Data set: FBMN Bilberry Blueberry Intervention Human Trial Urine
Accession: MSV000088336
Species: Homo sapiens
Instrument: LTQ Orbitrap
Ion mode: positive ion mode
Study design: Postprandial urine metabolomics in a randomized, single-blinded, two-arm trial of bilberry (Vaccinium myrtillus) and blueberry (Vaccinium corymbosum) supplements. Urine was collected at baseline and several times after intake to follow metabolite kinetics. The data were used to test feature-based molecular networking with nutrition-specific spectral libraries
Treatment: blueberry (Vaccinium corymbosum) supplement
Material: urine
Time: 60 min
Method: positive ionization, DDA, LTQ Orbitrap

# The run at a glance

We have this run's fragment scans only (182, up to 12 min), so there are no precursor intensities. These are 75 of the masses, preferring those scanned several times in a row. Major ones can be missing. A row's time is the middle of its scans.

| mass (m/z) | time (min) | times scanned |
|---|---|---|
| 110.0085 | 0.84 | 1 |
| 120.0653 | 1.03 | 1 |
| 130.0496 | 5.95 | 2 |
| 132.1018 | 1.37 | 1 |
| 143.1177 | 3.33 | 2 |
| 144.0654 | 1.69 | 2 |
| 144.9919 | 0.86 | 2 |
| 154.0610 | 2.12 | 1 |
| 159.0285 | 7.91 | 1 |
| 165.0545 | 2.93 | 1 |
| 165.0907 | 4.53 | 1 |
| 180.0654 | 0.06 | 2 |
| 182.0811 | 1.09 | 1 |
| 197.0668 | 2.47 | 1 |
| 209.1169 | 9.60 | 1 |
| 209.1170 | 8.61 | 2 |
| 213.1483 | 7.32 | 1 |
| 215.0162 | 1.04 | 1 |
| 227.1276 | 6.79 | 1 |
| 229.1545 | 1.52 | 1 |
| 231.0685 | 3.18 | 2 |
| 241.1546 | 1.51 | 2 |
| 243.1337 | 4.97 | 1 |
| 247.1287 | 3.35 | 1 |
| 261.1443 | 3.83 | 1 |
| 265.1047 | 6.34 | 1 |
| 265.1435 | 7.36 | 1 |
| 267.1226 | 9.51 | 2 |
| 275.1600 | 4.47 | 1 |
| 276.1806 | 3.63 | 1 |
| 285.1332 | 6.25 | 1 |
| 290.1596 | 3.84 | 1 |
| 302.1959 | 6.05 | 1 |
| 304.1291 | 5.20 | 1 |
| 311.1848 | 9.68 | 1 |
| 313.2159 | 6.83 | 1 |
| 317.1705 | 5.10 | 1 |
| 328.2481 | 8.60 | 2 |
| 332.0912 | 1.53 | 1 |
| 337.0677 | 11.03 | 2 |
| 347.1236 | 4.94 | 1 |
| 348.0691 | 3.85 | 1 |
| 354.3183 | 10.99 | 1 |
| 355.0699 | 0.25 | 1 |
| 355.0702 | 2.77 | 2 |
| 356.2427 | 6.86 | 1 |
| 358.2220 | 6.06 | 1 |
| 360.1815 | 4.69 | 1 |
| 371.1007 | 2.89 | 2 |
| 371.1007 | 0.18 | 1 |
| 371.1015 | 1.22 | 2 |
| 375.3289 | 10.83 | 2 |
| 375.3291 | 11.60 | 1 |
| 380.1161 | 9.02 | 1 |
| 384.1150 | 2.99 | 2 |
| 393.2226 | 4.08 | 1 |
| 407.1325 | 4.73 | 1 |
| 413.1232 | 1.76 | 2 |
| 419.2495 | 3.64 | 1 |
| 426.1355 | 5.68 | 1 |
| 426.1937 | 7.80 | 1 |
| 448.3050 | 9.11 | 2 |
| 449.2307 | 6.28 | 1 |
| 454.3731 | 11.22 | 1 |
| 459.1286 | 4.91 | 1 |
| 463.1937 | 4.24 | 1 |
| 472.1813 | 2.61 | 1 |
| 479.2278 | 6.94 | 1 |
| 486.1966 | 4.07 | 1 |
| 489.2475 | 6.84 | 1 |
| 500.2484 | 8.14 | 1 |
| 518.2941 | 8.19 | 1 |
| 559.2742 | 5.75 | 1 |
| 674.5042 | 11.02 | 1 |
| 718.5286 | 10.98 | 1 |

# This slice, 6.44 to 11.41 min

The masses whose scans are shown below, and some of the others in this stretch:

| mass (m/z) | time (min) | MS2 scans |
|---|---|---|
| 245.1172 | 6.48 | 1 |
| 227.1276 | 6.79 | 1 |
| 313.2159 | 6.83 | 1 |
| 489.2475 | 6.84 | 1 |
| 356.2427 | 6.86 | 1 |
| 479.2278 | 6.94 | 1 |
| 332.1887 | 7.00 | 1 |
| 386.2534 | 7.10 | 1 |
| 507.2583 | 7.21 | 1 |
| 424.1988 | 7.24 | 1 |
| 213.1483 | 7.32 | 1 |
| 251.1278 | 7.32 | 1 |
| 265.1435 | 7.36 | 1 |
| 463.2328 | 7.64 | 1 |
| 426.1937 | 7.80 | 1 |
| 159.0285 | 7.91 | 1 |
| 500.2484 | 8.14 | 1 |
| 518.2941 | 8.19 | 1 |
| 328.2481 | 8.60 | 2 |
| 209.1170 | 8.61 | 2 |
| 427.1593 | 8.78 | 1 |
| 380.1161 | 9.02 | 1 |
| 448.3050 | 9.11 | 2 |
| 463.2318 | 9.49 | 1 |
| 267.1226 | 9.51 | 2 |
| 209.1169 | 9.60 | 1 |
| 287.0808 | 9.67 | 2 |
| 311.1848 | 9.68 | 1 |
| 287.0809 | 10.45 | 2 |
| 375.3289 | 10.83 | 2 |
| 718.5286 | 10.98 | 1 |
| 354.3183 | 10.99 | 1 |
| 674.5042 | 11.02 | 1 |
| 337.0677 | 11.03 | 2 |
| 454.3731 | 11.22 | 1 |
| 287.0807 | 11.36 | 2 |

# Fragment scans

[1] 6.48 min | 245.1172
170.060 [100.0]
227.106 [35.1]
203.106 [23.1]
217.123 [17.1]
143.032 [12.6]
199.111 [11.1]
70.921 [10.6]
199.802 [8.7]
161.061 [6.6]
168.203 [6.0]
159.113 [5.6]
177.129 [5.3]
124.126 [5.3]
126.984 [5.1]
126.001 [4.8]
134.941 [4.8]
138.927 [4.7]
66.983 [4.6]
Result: Ion formula C15H17O3+; adduct and structure open. Much of the strong signal is not assigned to this ion.

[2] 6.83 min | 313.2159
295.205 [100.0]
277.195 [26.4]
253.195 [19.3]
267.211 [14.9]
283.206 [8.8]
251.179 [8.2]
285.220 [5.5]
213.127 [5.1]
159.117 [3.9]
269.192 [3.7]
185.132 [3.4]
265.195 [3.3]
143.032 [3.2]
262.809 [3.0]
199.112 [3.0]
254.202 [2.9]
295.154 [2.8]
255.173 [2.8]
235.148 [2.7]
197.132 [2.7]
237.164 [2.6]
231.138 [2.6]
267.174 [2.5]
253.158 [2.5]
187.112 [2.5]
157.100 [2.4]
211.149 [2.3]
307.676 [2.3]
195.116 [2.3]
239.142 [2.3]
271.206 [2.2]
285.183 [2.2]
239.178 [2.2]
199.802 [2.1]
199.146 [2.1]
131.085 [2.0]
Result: Ion formula C21H29O2+; adduct and structure open.
Peak assignments:
295.205 = C21H27O+
285.220 = C20H29O+
283.206 = C20H27O+
277.195 = C21H25+
267.211 = C20H27+
253.195 = C19H25+
251.179 = C19H23+
213.127 = C15H17O+

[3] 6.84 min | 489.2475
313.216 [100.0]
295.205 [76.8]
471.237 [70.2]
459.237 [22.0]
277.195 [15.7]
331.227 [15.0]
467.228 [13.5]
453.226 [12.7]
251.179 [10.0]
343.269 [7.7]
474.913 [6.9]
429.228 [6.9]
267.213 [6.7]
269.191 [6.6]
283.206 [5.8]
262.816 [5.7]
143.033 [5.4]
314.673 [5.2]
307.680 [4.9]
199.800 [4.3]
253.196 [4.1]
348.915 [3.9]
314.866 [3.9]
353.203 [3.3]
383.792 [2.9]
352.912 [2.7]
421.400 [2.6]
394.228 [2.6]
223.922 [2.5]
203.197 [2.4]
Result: Ion formula C27H37O8+; adduct and structure open.
Peak assignments:
471.237 = C27H35O7+
459.237 = C26H35O7+
453.226 = C27H33O6+
331.227 = C21H31O3+
313.216 = C21H29O2+
295.205 = C21H27O+
283.206 = C20H27O+
277.195 = C21H25+
251.179 = C19H23+

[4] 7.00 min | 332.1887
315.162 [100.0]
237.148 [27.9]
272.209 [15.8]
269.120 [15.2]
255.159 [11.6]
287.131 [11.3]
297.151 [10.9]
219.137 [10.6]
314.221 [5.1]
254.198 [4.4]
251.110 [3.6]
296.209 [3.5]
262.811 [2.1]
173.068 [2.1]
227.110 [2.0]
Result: Ion formula C16H30NO4S+; adduct and structure open.
Peak assignments:
315.162 = C16H27O4S+
297.151 = C16H25O3S+
287.131 = C14H23O4S+
269.120 = C14H21O3S+
255.159 = C14H23O4+
237.148 = C14H21O3+
219.137 = C14H19O2+

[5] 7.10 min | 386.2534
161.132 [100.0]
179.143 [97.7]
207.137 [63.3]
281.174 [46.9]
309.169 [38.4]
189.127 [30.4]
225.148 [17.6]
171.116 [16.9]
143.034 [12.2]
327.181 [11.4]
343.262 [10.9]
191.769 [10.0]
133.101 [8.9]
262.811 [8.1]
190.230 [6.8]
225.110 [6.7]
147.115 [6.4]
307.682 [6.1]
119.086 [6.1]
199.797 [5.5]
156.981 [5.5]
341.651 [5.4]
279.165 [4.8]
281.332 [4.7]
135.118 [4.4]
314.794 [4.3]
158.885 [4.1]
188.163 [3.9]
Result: Ion formula C20H36NO6+; adduct and structure open.
Peak assignments:
309.169 = C17H25O5+
281.174 = C16H25O4+
225.148 = C13H21O3+
207.137 = C13H19O2+
189.127 = C13H17O+
179.143 = C12H19O+
171.116 = C13H15+
161.132 = C12H17+
133.101 = C10H13+
119.086 = C9H11+

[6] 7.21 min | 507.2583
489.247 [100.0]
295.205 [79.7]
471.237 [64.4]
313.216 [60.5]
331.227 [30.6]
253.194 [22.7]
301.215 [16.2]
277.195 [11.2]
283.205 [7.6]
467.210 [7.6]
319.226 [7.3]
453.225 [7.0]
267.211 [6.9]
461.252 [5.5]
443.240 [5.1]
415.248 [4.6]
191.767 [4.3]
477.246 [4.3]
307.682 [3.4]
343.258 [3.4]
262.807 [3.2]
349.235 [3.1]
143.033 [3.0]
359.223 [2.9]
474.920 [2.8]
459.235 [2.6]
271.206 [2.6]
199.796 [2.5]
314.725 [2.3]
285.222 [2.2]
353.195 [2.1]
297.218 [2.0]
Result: Tentative composition C27H39O9+.
Peak assignments:
489.247 = C27H37O8+
477.246 = C26H37O8+
471.237 = C27H35O7+
461.252 = C26H37O7+
453.225 = C27H33O6+
443.240 = C26H35O6+
415.248 = C25H35O5+
331.227 = C21H31O3+
319.226 = C20H31O3+
313.216 = C21H29O2+
301.215 = C20H29O2+
295.205 = C21H27O+
283.205 = C20H27O+
277.195 = C21H25+
267.211 = C20H27+
253.194 = C19H25+

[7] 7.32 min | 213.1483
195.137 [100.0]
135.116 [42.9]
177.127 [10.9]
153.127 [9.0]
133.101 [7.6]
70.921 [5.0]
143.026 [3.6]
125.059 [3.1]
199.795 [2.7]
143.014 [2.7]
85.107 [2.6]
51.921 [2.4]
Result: Ion formula C12H21O3+; adduct and structure open.
Peak assignments:
195.137 = C12H19O2+
177.127 = C12H17O+
153.127 = C10H17O+
135.116 = C10H15+
133.101 = C10H13+

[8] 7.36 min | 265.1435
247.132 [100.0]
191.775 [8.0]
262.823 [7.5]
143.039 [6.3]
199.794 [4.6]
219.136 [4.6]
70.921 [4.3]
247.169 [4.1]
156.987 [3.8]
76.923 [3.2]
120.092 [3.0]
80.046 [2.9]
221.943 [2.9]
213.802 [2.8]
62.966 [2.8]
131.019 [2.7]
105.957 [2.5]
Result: Ion formula C15H21O4+; adduct and structure open.
Peak assignments:
247.132 = C15H19O3+
Possible structures for C15H20O4 [M+H]+ (probability):
Gamma-CEHC, Cc1c(O)cc2c(c1C)OC(C)(CCC(=O)O)CC2, p=16%
none of these, p=84%

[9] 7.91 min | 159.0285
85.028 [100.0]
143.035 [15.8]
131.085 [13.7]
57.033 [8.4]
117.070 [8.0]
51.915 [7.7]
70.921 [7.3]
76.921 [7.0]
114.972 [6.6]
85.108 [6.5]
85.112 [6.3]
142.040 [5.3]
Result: Neutral losses: C2H2O3 to 85.028. Tentative formulas, best first: C6H7O5+, score 0.51. If C6H7O5+: fragments: 85.028 C4H5O2+, 57.033 C3H5O+.

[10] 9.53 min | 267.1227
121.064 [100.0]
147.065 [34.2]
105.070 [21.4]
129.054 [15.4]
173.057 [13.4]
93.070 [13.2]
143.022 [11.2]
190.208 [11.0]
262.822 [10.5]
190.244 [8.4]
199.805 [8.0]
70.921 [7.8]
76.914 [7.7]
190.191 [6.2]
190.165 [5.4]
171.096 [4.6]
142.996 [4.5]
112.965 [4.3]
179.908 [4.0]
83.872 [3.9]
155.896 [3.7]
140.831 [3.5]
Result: Likely formula C14H18O5 ([M+H]+, ion C14H19O5+). A better scan would help confirm this.
Peak assignments:
147.065 = C6H11O4+
142.996 = C5H3O5+
129.054 = C6H9O3+
121.064 = C8H9O+
105.070 = C8H9+
93.070 = C7H9+

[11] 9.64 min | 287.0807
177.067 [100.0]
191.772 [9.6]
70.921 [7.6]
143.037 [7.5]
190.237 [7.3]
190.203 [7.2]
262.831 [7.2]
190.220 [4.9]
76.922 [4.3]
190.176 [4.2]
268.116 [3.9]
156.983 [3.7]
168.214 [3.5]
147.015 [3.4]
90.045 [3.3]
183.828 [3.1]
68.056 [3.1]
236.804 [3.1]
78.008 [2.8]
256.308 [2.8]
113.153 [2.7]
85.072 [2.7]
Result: Likely formula C9H20O6P2 ([M+H]+, ion C9H21O6P2+). A better scan would help confirm this.
Peak assignments:
177.067 = C7H14O3P+
Possible structures for C9H20O6P2 [M+H]+ (probability):
CCC1(COP(C)(=O)OC)COP(C)(=O)OC1, p=24%
none of these, p=76%

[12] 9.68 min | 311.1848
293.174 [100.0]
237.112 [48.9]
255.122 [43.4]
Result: Likely formula C17H26O5 ([M+H]+, ion C17H27O5+).
Peak assignments:
293.174 = C17H25O4+
255.122 = C13H19O5+
237.112 = C13H17O4+

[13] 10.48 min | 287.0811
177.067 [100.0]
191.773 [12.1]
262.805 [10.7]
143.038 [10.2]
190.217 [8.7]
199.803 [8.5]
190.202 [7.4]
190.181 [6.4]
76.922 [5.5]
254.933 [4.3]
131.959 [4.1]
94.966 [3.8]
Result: Tentative composition C9H21O6P2+. A better scan would help confirm this.
Peak assignments:
177.067 = C7H14O3P+
Possible structures for C9H20O6P2 [M+H]+ (probability):
CCC1(COP(C)(=O)OC)COP(C)(=O)OC1, p=34%
none of these, p=66%

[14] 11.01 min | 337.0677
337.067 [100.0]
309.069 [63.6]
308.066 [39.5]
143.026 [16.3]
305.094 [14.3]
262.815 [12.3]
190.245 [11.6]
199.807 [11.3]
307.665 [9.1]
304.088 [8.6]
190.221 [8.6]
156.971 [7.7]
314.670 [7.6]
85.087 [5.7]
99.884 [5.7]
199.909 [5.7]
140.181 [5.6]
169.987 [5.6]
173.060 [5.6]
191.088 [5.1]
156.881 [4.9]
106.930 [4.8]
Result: Tentative composition C23H13OS+.

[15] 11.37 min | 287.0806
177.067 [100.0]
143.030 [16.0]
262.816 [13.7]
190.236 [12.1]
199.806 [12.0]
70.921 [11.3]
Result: [M+H]+ of C9H20O6P2; best candidate, uncertain: CCC1(COP(C)(=O)OC)COP(C)(=O)OC1. A better scan would help confirm this.
Peak assignments:
177.067 = C7H14O3P+
Possible structures for C9H20O6P2 [M+H]+ (probability):
CCC1(COP(C)(=O)OC)COP(C)(=O)OC1, p=66%
none of these, p=34%

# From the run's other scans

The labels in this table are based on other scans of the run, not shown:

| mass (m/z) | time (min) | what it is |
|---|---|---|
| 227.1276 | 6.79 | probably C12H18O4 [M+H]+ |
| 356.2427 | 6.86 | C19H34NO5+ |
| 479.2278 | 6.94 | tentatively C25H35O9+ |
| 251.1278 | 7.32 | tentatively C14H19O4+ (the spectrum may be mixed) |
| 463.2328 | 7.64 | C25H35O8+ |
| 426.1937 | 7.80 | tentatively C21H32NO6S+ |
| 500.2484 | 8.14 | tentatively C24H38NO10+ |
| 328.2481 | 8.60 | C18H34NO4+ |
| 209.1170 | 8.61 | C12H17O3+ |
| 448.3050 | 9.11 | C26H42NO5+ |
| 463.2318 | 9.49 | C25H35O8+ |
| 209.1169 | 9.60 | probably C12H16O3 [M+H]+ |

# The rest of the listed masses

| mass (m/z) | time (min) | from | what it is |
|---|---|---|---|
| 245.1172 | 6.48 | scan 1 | probably C15H17O3+ (the spectrum may be mixed) |
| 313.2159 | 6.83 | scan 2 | C21H29O2+ |
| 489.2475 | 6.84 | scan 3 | C27H37O8+ |
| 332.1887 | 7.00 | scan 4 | C16H30NO4S+ |
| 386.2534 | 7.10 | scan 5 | C20H36NO6+ |
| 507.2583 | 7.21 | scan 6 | tentatively C27H39O9+ |
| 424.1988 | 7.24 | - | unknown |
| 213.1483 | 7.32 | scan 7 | C12H21O3+ |
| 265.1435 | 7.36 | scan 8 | C15H21O4+ |
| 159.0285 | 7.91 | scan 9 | unknown |
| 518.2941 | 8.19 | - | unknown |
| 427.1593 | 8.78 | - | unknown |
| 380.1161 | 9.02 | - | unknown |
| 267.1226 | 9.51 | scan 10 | probably C14H18O5 [M+H]+ |
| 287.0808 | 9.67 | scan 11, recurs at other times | probably C9H20O6P2 [M+H]+ (perhaps background, or a peak's tail) |
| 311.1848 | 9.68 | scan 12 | probably C17H26O5 [M+H]+ |
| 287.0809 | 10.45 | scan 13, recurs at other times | tentatively C9H21O6P2+ (perhaps background, or a peak's tail) |
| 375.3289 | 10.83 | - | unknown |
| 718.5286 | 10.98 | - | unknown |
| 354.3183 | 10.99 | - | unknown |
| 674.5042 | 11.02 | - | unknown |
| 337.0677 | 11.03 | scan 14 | tentatively C23H13OS+ |
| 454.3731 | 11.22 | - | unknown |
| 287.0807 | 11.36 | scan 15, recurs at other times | tentatively CCC1(COP(C)(=O)OC)COP(C)(=O)OC1, C9H20O6P2 [M+H]+, usually a lab contaminant (perhaps background, or a peak's tail) |